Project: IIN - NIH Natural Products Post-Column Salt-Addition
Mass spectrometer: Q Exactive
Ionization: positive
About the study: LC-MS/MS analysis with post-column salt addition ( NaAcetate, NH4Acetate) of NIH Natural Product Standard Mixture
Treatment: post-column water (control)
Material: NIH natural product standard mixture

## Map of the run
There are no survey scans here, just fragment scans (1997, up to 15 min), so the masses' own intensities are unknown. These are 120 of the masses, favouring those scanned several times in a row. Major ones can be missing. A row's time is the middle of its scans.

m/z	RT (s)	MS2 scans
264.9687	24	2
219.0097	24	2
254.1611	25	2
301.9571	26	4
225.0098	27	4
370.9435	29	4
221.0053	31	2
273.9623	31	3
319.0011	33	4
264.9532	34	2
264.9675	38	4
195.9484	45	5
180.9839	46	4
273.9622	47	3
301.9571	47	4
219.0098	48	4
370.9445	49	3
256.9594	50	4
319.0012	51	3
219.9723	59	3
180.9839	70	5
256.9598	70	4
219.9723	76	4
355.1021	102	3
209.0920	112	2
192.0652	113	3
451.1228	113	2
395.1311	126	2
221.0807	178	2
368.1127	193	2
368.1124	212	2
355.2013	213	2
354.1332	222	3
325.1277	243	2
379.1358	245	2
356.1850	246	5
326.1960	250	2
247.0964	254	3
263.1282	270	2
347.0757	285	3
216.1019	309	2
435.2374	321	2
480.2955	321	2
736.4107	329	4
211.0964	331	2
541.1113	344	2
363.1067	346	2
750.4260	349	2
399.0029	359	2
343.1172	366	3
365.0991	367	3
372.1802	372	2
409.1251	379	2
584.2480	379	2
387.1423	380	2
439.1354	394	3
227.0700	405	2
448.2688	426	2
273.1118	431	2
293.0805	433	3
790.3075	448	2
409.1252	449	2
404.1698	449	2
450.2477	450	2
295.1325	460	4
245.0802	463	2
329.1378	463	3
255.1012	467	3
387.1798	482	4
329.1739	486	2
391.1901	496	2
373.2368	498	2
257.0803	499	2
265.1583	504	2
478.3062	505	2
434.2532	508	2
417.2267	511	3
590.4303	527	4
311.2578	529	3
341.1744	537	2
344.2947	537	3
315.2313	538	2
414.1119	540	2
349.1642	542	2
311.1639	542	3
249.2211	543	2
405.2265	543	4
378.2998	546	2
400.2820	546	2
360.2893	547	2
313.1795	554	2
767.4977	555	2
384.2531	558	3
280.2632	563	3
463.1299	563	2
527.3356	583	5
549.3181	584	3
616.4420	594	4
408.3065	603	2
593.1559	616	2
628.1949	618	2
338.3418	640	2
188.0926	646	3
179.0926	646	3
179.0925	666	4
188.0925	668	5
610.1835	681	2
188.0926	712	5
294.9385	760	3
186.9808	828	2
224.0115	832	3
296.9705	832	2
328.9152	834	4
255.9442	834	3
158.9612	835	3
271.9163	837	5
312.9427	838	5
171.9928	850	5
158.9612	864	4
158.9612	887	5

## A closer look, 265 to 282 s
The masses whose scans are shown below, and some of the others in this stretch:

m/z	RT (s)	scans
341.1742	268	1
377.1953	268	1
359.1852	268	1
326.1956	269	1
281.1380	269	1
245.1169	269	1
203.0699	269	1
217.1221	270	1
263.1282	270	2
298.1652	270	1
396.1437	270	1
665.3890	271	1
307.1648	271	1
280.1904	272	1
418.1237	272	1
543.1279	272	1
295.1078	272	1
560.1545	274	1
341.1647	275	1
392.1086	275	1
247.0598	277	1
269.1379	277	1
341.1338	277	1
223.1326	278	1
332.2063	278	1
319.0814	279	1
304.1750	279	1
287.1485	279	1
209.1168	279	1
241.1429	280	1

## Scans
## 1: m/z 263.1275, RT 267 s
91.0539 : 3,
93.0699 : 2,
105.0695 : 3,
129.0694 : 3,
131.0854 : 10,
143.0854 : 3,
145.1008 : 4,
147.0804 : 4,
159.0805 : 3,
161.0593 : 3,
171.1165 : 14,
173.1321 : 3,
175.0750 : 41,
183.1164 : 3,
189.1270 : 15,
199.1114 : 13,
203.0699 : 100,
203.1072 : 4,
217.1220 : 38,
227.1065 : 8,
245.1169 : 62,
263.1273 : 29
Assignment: Composition C15H19O4+; not identified further. Confidence 1.00.
Peak formulas, by exact mass: 131.0854 C10H11+; 171.1165 C13H15+; 175.0750 C11H11O2+; 189.1270 C13H17O+; 199.1114 C14H15O+; 203.0699 C12H11O3+; 217.1220 C14H17O2+; 227.1065 C15H15O2+; 245.1169 C15H17O3+; 263.1273 C15H19O4+ precursor

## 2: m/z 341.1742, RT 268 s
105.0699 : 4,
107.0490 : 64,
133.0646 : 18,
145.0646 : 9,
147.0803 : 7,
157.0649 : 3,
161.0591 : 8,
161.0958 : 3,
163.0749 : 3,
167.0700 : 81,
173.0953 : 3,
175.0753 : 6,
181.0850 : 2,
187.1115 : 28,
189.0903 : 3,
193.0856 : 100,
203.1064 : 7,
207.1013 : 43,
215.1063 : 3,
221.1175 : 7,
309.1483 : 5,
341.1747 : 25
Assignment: Composition C21H25O4+; not identified further. Confidence 0.99.
Peak formulas, by exact mass: 105.0699 C8H9+; 107.0490 C7H7O+; 133.0646 C9H9O+; 145.0646 C10H9O+; 147.0803 C10H11O+; 161.0591 C10H9O2+; 167.0700 C9H11O3+; 175.0753 C11H11O2+; 187.1115 C13H15O+; 193.0856 C11H13O3+; 203.1064 C13H15O2+; 207.1013 C12H15O3+; 221.1175 C13H17O3+; 309.1483 C20H21O3+; 341.1747 C21H25O4+ precursor

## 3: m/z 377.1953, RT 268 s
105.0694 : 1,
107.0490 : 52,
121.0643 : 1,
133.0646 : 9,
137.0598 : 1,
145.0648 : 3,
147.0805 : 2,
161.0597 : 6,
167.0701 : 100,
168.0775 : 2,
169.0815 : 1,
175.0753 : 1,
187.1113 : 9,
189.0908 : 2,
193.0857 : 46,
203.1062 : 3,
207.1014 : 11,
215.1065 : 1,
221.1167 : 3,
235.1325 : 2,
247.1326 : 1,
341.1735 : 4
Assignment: Composition C21H29O6+; not identified further. Confidence 1.00. Class: Diarylheptanoids.
Peak formulas, by exact mass: 107.0490 C7H7O+; 133.0646 C9H9O+; 161.0597 C10H9O2+; 167.0701 C9H11O3+; 187.1113 C13H15O+; 193.0857 C11H13O3+; 207.1014 C12H15O3+

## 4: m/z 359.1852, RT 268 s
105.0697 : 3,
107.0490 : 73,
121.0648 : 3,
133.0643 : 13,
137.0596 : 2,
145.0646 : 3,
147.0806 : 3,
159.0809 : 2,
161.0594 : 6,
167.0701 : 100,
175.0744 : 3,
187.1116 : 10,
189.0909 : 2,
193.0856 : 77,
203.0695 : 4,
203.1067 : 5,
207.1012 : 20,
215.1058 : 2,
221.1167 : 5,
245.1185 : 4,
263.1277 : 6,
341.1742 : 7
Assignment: Composition C21H27O5+; not identified further. Confidence 1.00. Class: Diarylheptanoids.
Peak formulas, by exact mass: 107.0490 C7H7O+; 133.0643 C9H9O+; 161.0594 C10H9O2+; 167.0701 C9H11O3+; 187.1116 C13H15O+; 193.0856 C11H13O3+; 203.0695 C12H11O3+; 203.1067 C13H15O2+; 207.1012 C12H15O3+; 221.1167 C13H17O3+; 263.1277 C15H19O4+; 341.1742 C21H25O4+

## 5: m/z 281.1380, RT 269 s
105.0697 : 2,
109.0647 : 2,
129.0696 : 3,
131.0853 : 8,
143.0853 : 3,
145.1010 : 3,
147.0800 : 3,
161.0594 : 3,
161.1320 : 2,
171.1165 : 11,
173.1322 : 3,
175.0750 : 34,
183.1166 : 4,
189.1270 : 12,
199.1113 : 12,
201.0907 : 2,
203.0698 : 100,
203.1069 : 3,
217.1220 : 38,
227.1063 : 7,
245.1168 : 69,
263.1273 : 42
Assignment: Composition C15H21O5+; not identified further. Confidence 1.00. Class: Prenol lipids.
Peak formulas, by exact mass: 131.0853 C10H11+; 171.1165 C13H15+; 175.0750 C11H11O2+; 189.1270 C13H17O+; 199.1113 C14H15O+; 203.0698 C12H11O3+; 217.1220 C14H17O2+; 227.1063 C15H15O2+; 245.1168 C15H17O3+; 263.1273 C15H19O4+

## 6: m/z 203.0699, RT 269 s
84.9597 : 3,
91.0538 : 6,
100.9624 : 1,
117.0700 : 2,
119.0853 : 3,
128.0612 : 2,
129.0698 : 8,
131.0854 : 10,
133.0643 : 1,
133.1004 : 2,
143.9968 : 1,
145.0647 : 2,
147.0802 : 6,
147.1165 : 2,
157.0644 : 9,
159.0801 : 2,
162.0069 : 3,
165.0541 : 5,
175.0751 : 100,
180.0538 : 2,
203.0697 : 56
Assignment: Composition C12H11O3+; not identified further. Confidence 1.00.
Peak formulas, by exact mass: 91.0538 C7H7+; 129.0698 C10H9+; 131.0854 C10H11+; 147.0802 C10H11O+; 157.0644 C11H9O+; 165.0541 C9H9O3+; 175.0751 C11H11O2+; 203.0697 C12H11O3+ precursor

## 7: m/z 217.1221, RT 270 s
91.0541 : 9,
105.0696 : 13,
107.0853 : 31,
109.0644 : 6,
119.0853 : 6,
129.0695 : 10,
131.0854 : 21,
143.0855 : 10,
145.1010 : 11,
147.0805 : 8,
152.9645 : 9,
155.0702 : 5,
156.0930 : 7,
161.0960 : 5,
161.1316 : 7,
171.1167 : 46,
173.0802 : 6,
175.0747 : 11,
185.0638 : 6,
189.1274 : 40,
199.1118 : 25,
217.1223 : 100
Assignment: Composition C14H17O2+; not identified further. Confidence 1.00.
Peak formulas, by exact mass: 91.0541 C7H7+; 105.0696 C8H9+; 107.0853 C8H11+; 109.0644 C7H9O+; 119.0853 C9H11+; 129.0695 C10H9+; 131.0854 C10H11+; 143.0855 C11H11+; 145.1010 C11H13+; 147.0805 C10H11O+; 156.0930 C12H12+•; 161.0960 C11H13O+; 161.1316 C12H17+; 171.1167 C13H15+; 175.0747 C11H11O2+; 189.1274 C13H17O+; 199.1118 C14H15O+; 217.1223 C14H17O2+ precursor

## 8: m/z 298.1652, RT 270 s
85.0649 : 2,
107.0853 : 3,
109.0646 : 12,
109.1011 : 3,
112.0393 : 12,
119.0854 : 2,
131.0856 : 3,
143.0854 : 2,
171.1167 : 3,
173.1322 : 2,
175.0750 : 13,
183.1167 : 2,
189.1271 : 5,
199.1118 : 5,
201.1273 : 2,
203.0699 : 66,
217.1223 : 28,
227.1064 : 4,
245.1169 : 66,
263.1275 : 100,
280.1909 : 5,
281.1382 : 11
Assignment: Ion C15H24NO5+, likely [M+NH4]+ of C15H20O5; structure open. Confidence 0.99. Class: Prenol lipids.
Structure candidates for C15H20O5 [M+NH4]+, most likely first: Koningic acid, CC(C)C1CCC2(CO2)C2C(=O)OCC(C(=O)O)=CC12 (0.12); CC(C)C1CCC2=C(C(=O)OC2)C1C=C(CO)C(=O)O (0.04); something else (0.84)
Peak formulas, by exact mass: 109.0646 C7H9O+; 189.1271 C13H17O+; 199.1118 C14H15O+; 203.0699 C12H11O3+; 217.1223 C14H17O2+; 227.1064 C15H15O2+; 245.1169 C15H17O3+; 263.1275 C15H19O4+; 281.1382 C15H21O5+

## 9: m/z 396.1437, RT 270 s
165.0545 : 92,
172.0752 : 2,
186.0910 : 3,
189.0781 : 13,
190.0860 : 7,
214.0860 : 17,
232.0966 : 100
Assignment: Composition C22H22NO6+; not identified further. Confidence 0.98.
Peak formulas, by exact mass: 165.0545 C9H9O3+; 189.0781 C11H11NO2+•; 190.0860 C11H12NO2+; 214.0860 C13H12NO2+; 232.0966 C13H14NO3+

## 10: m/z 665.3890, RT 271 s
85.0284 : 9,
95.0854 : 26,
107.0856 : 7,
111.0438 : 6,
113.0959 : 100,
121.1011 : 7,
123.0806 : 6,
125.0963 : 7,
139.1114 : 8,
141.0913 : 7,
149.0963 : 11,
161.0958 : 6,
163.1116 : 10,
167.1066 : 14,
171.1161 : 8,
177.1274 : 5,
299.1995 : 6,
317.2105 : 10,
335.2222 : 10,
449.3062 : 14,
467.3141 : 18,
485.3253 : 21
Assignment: Composition C36H57O11+; not identified further. Confidence 1.00. Class: Steroids and steroid derivatives.
Peak formulas, by exact mass: 85.0284 C4H5O2+; 95.0854 C7H11+; 107.0856 C8H11+; 111.0438 C6H7O2+; 113.0959 C7H13O+; 121.1011 C9H13+; 123.0806 C8H11O+; 125.0963 C8H13O+; 139.1114 C9H15O+; 141.0913 C8H13O2+; 149.0963 C10H13O+; 161.0958 C11H13O+; 163.1116 C11H15O+; 167.1066 C10H15O2+; 171.1161 C13H15+; 177.1274 C12H17O+; 299.1995 C20H27O2+; 317.2105 C20H29O3+; 335.2222 C20H31O4+; 467.3141 C30H43O4+; 485.3253 C30H45O5+

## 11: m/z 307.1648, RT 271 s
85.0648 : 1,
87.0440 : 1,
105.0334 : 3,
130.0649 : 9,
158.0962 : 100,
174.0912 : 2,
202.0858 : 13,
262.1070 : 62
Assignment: Composition C16H23N2O4+; not identified further. Confidence 0.96.
Peak formulas, by exact mass: 130.0649 C9H8N+; 158.0962 C11H12N+; 202.0858 C12H12NO2+; 262.1070 C14H16NO4+

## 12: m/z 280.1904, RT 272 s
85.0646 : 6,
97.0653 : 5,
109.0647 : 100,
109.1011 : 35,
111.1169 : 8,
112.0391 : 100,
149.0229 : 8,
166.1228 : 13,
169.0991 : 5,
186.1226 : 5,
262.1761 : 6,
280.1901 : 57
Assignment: Ion formula probably C16H26NO3+. Confidence 0.54.
Peak formulas, by exact mass: 85.0646 C5H9O+; 97.0653 C6H9O+; 109.0647 C7H9O+; 109.1011 C8H13+; 111.1169 C8H15+; 112.0391 C5H6NO2+; 149.0229 C8H5O3+; 166.1228 C10H16NO+; 280.1901 C16H26NO3+ precursor

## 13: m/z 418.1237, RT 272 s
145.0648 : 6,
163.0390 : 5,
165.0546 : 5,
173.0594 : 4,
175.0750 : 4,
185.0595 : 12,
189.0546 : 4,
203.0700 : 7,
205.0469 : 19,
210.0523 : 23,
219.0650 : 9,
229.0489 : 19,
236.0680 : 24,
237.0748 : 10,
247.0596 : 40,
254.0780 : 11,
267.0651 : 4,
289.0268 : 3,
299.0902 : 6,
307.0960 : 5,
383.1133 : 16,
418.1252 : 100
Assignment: Candidate ion formulas, none certain: C19H20N3O8+, score 0.60. Top candidate: [M+H]+ of C19H19N3O8. Assuming C19H20N3O8+: assigned product ions: 299.0902 C17H15O5+, 267.0651 C16H11O4+, 247.0596 C13H11O5+, 237.0748 C12H13O5+, 229.0489 C13H9O4+, 219.0650 C12H11O4+, 203.0700 C12H11O3+, 189.0546 C11H9O3+, 185.0595 C12H9O2+, 175.0750 C11H11O2+, 173.0594 C11H9O2+, 165.0546 C9H9O3+, 163.0390 C9H7O3+, 145.0648 C10H9O+.

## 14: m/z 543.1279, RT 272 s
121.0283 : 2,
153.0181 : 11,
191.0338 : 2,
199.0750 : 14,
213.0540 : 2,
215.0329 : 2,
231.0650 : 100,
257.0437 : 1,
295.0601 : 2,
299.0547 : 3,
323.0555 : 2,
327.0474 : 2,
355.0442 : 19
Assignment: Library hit: c1(O)ccc(C2c3c(O)cc(O)cc3OC(=O)C2C2C(=O)Oc3cc(O)cc(O)c3C2c2ccc(O)cc2)cc1; C30H22O10; [M+H]+. Belongs to Phenylpropanoids and polyketides / Neoflavonoids.
Peak formulas, by exact mass: 121.0283 C7H5O2+; 153.0181 C7H5O4+; 191.0338 C10H7O4+; 199.0750 C13H11O2+; 213.0540 C13H9O3+; 215.0329 C12H7O4+; 231.0650 C13H11O4+; 295.0601 C17H11O5+; 299.0547 C16H11O6+; 355.0442 C18H11O8+

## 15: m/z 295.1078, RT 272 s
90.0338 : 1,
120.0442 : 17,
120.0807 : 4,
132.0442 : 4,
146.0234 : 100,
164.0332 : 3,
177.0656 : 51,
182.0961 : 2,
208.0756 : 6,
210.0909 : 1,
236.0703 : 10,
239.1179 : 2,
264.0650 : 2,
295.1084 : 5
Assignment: C17H14N2O3, seen as [M+H]+. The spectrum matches cyclopenin, CN1C(=O)c2ccccc2NC(=O)C12OC2c1ccccc1 (MSI level 2). Belongs to Organoheterocyclic compounds > Benzodiazepines.
Peak formulas, by exact mass: 120.0442 C7H6NO+; 120.0807 C8H10N+ phenylalanine immonium; 132.0442 C8H6NO+; 177.0656 C9H9N2O2+; 182.0961 C13H12N+; 208.0756 C14H10NO+; 210.0909 C14H12NO+; 236.0703 C15H10NO2+; 264.0650 C16H10NO3+; 295.1084 C17H15N2O3+ precursor

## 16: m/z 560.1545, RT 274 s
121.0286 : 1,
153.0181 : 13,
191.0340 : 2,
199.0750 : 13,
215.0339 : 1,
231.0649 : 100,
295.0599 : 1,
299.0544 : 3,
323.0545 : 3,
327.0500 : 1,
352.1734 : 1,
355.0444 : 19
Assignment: Elutes with scan 14, and together they fit one molecule, C30H22O10, as [M+H]+ there and [M+NH4]+ here. [M+NH4]+ of C30H22O10; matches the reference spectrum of O=C1Oc2cc(O)cc(O)c2C(c2ccc(O)cc2)C1C1C(=O)Oc2cc(O)cc(O)c2C1c1ccc(O)cc1. (Neoflavonoids).
Peak formulas, by exact mass: 121.0286 C7H5O2+; 153.0181 C7H5O4+; 191.0340 C10H7O4+; 199.0750 C13H11O2+; 215.0339 C12H7O4+; 231.0649 C13H11O4+; 295.0599 C17H11O5+; 299.0544 C16H11O6+; 323.0545 C18H11O6+; 327.0500 C17H11O7+; 355.0444 C18H11O8+

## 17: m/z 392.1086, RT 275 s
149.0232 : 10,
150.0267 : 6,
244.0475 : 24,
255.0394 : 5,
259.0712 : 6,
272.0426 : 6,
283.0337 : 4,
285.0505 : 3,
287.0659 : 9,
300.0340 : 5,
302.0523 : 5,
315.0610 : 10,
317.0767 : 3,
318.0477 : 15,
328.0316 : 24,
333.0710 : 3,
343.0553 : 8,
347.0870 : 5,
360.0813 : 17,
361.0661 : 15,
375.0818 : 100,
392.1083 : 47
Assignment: Precursor ion composition C17H18N3O8+; no structure assigned.
Peak formulas, by exact mass: 149.0232 C8H5O3+; 244.0475 C12H8N2O4+•; 255.0394 C13H7N2O4+; 259.0712 C13H11N2O4+; 287.0659 C14H11N2O5+; 315.0610 C15H11N2O6+; 318.0477 C14H10N2O7+•; 328.0316 C15H8N2O7+•; 343.0553 C16H11N2O7+; 347.0870 C16H15N2O7+; 360.0813 C16H14N3O7+; 361.0661 C16H13N2O8+; 375.0818 C17H15N2O8+; 392.1083 C17H18N3O8+ precursor

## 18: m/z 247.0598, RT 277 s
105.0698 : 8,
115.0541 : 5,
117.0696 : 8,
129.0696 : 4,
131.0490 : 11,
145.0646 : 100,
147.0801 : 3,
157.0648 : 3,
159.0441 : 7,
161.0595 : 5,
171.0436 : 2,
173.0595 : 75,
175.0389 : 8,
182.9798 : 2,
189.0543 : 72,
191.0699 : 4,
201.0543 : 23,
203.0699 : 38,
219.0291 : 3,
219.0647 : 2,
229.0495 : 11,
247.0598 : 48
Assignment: Composition C13H11O5+; not identified further. Confidence 0.99.
Peak formulas, by exact mass: 115.0541 C9H7+; 117.0696 C9H9+; 131.0490 C9H7O+; 145.0646 C10H9O+; 159.0441 C10H7O2+; 161.0595 C10H9O2+; 173.0595 C11H9O2+; 175.0389 C10H7O3+; 189.0543 C11H9O3+; 191.0699 C11H11O3+; 201.0543 C12H9O3+; 203.0699 C12H11O3+; 229.0495 C13H9O4+; 247.0598 C13H11O5+ precursor

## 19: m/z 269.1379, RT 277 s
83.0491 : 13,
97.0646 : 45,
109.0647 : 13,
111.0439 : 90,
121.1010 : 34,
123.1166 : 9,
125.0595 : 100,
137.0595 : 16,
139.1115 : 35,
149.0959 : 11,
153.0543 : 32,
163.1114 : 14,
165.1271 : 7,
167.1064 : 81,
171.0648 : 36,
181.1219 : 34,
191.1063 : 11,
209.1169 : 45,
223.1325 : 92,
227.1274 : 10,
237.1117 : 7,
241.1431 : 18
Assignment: Composition C14H21O5+; not identified further. Confidence 1.00.
Peak formulas, by exact mass: 83.0491 C5H7O+; 97.0646 C6H9O+; 109.0647 C7H9O+; 111.0439 C6H7O2+; 121.1010 C9H13+; 123.1166 C9H15+; 125.0595 C7H9O2+; 137.0595 C8H9O2+; 139.1115 C9H15O+; 149.0959 C10H13O+; 153.0543 C8H9O3+; 163.1114 C11H15O+; 165.1271 C11H17O+; 167.1064 C10H15O2+; 171.0648 C8H11O4+; 181.1219 C11H17O2+; 191.1063 C12H15O2+; 209.1169 C12H17O3+; 223.1325 C13H19O3+; 227.1274 C12H19O4+; 237.1117 C13H17O4+; 241.1431 C13H21O4+

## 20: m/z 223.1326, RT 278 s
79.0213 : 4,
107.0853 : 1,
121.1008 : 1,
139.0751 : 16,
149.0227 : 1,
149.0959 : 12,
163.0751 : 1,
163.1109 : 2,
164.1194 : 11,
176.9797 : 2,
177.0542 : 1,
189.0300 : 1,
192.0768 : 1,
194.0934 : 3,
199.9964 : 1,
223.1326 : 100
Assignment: Ion formula probably C13H19O3+. Confidence 0.74.
Peak formulas, by exact mass: 121.1008 C9H13+; 139.0751 C8H11O2+; 149.0959 C10H13O+; 163.0751 C10H11O2+; 163.1109 C11H15O+; 164.1194 C11H16O+•; 194.0934 C11H14O3+•; 223.1326 C13H19O3+ precursor

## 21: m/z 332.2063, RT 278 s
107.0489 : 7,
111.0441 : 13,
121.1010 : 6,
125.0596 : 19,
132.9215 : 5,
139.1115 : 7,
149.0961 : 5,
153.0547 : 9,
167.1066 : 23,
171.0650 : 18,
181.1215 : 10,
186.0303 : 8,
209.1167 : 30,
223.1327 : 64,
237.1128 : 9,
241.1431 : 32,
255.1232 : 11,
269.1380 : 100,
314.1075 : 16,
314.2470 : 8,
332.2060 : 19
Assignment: Ion C16H30NO6+, likely [M+NH4]+ of C16H26O6; structure open. Confidence 0.75.
Peak formulas, by exact mass: 107.0489 C7H7O+; 111.0441 C6H7O2+; 121.1010 C9H13+; 125.0596 C7H9O2+; 139.1115 C9H15O+; 149.0961 C10H13O+; 153.0547 C8H9O3+; 167.1066 C10H15O2+; 171.0650 C8H11O4+; 181.1215 C11H17O2+; 223.1327 C13H19O3+; 237.1128 C13H17O4+; 241.1431 C13H21O4+; 255.1232 C13H19O5+; 269.1380 C14H21O5+; 332.2060 C16H30NO6+ precursor

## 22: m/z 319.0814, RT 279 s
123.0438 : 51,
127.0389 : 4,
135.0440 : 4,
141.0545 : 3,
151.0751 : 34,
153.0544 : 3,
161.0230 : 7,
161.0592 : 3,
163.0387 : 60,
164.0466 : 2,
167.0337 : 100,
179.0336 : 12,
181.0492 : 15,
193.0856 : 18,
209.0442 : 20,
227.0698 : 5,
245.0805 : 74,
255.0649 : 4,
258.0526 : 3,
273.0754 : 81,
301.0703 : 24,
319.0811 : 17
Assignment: [M+H]+ of C16H14O7; best candidate, uncertain: COc1cc(O)c2c(c1)OC(c1ccc(O)c(O)c1)C(O)C2=O. Confidence 0.57. Class: Flavonoids.
Structure candidates for C16H14O7 [M+H]+, most likely first: COc1cc(O)c2c(c1)OC(c1ccc(O)c(O)c1)C(O)C2=O (0.57); Cc1c(O)cc2c(c1O)C(=O)C(O)C(c1ccc(O)c(O)c1)O2 (0.11); Cc1c(O)cc(O)c2c1OC(c1ccc(O)c(O)c1)C(O)C2=O (0.05); something else (0.27)
Peak formulas, by exact mass: 123.0438 C7H7O2+; 127.0389 C6H7O3+; 151.0751 C9H11O2+; 161.0230 C9H5O3+; 163.0387 C9H7O3+; 167.0337 C8H7O4+; 179.0336 C9H7O4+; 181.0492 C9H9O4+; 209.0442 C10H9O5+; 227.0698 C14H11O3+; 245.0805 C14H13O4+; 255.0649 C15H11O4+; 273.0754 C15H13O5+; 301.0703 C16H13O6+; 319.0811 C16H15O7+ precursor

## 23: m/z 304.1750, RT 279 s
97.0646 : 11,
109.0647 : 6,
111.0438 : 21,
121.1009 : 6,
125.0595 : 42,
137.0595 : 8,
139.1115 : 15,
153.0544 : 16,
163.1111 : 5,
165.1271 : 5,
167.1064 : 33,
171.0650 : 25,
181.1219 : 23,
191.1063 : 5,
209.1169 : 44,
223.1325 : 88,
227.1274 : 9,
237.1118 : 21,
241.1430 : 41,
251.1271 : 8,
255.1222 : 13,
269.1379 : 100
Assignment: C14H22O6, seen as [M+NH4]+. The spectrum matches methyl 2-ethyl-4-[(3R,4R,5S)-5-hydroxy-4,5-dimethyl-2-oxooxolan-3-yl]-2-methyl-3-oxobutanoate, CCC(C)(C(=O)CC1C(=O)OC(C)(O)C1C)C(=O)OC (MSI level 2). (Lipids and lipid-like molecules > Fatty Acyls).
Peak formulas, by exact mass: 109.0647 C7H9O+; 111.0438 C6H7O2+; 121.1009 C9H13+; 125.0595 C7H9O2+; 137.0595 C8H9O2+; 139.1115 C9H15O+; 153.0544 C8H9O3+; 165.1271 C11H17O+; 167.1064 C10H15O2+; 171.0650 C8H11O4+; 181.1219 C11H17O2+; 191.1063 C12H15O2+; 209.1169 C12H17O3+; 223.1325 C13H19O3+; 227.1274 C12H19O4+; 237.1118 C13H17O4+; 241.1430 C13H21O4+; 251.1271 C14H19O4+; 255.1222 C13H19O5+; 269.1379 C14H21O5+

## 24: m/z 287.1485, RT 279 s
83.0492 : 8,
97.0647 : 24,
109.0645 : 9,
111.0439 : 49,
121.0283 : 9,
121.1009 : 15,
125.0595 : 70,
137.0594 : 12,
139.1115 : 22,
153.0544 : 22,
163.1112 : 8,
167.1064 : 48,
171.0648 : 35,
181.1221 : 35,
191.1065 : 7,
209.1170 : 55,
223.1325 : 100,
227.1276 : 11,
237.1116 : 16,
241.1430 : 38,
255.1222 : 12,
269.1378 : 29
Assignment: Appears at about the same time as scan 23, and the two masses fit one molecule, C14H22O6, as [M+NH4]+ there and [M+H]+ here. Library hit: methyl 2-ethyl-4-[(3R,4R,5S)-5-hydroxy-4,5-dimethyl-2-oxooxolan-3-yl]-2-methyl-3-oxobutanoate; C14H22O6; [M+H]+; CCC(C)(C(=O)CC1C(=O)OC(C)(O)C1C)C(=O)OC. Class: Lipids and lipid-like molecules > Fatty Acyls.
Peak formulas, by exact mass: 83.0492 C5H7O+; 97.0647 C6H9O+; 109.0645 C7H9O+; 111.0439 C6H7O2+; 121.1009 C9H13+; 125.0595 C7H9O2+; 137.0594 C8H9O2+; 139.1115 C9H15O+; 153.0544 C8H9O3+; 163.1112 C11H15O+; 167.1064 C10H15O2+; 171.0648 C8H11O4+; 181.1221 C11H17O2+; 191.1065 C12H15O2+; 209.1170 C12H17O3+; 223.1325 C13H19O3+; 227.1276 C12H19O4+; 237.1116 C13H17O4+; 241.1430 C13H21O4+

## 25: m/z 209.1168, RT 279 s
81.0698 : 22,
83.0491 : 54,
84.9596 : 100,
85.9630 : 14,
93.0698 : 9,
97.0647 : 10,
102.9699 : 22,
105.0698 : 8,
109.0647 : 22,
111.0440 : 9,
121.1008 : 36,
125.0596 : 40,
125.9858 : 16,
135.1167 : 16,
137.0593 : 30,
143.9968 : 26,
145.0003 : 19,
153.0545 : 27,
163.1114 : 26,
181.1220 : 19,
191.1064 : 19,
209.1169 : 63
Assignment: Composition C12H17O3+; not identified further. Confidence 0.98.
Peak formulas, by exact mass: 81.0698 C6H9+; 83.0491 C5H7O+; 93.0698 C7H9+; 97.0647 C6H9O+; 105.0698 C8H9+; 109.0647 C7H9O+; 111.0440 C6H7O2+; 121.1008 C9H13+; 125.0596 C7H9O2+; 135.1167 C10H15+; 137.0593 C8H9O2+; 153.0545 C8H9O3+; 163.1114 C11H15O+; 181.1220 C11H17O2+; 191.1064 C12H15O2+; 209.1169 C12H17O3+ precursor

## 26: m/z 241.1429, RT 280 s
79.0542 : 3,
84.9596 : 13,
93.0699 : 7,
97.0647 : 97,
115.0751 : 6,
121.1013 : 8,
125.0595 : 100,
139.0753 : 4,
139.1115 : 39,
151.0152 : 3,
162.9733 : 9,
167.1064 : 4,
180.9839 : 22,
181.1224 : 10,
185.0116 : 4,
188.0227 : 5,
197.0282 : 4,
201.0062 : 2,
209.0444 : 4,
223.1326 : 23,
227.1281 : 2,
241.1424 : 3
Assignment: Composition C13H21O4+; not identified further. Confidence 0.97.
Peak formulas, by exact mass: 93.0699 C7H9+; 97.0647 C6H9O+; 115.0751 C6H11O2+; 121.1013 C9H13+; 125.0595 C7H9O2+; 139.1115 C9H15O+; 181.1224 C11H17O2+; 223.1326 C13H19O3+; 241.1424 C13H21O4+ precursor

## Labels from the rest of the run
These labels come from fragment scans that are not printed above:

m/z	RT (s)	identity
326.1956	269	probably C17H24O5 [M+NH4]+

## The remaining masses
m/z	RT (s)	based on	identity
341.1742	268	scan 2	C21H25O4+
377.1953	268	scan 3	C21H29O6+
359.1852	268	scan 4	C21H27O5+
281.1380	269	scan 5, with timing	probably [M+H]+ of the molecule that gives 298.1652 (C15H20O5)
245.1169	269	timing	probably [M+H-2H2O]+ of the molecule that gives 298.1652 (C15H20O5)
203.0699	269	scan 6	C12H11O3+
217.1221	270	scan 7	C14H17O2+
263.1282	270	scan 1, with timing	probably [M+H-H2O]+ of the molecule that gives 298.1652 (C15H20O5)
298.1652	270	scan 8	probably C15H20O5 [M+NH4]+
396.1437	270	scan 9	C22H22NO6+
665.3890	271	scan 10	C36H57O11+
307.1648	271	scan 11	C16H23N2O4+
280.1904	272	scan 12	tentatively C16H26NO3+
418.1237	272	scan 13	unknown
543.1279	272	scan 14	putatively O=C1Oc2cc(O)cc(O)c2C(c2ccc(O)cc2)C1C1C(=O)Oc2cc(O)cc(O)c2C1c1ccc(O)cc1, C30H22O10 [M+H]+
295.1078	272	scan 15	putatively cyclopenin, C17H14N2O3 [M+H]+
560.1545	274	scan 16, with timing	probably [M+NH4]+ of the molecule that gives 543.1279 (C30H22O10)
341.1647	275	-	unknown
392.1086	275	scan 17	C17H18N3O8+
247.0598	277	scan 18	C13H11O5+
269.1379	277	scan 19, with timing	probably [M+H-H2O]+ of the molecule that gives 287.1485 (C14H22O6)
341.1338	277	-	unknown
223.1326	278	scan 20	tentatively C13H19O3+
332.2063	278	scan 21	probably C16H26O6 [M+NH4]+
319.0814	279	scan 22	tentatively COc1cc(O)c2c(c1)OC(c1ccc(O)c(O)c1)C(O)C2=O, C16H14O7 [M+H]+
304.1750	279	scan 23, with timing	probably [M+NH4]+ of the molecule that gives 287.1485 (C14H22O6)
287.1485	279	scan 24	putatively methyl 2-ethyl-4-[(3R,4R,5S)-5-hydroxy-4,5-dimethyl-2-oxooxolan-3-yl]-2-methyl-3-oxobutanoate, C14H22O6 [M+H]+
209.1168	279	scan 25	C12H17O3+
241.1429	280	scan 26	C13H21O4+

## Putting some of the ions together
- At 270 s, 4 masses probably come from one molecule, C15H20O5: 298.1652 [M+NH4]+, 281.1380 [M+H]+, 263.1282 [M+H-H2O]+ and 245.1169 [M+H-2H2O]+.
- At 272 s, 2 masses probably come from one molecule, putatively O=C1Oc2cc(O)cc(O)c2C(c2ccc(O)cc2)C1C1C(=O)Oc2cc(O)cc(O)c2C1c1ccc(O)cc1 (C30H22O10): 543.1279 [M+H]+ and 560.1545 [M+NH4]+.
- At 279 s, 3 masses probably come from one molecule, putatively methyl 2-ethyl-4-[(3R,4R,5S)-5-hydroxy-4,5-dimethyl-2-oxooxolan-3-yl]-2-methyl-3-oxobutanoate (C14H22O6): 287.1485 [M+H]+, 304.1750 [M+NH4]+ and 269.1379 [M+H-H2O]+.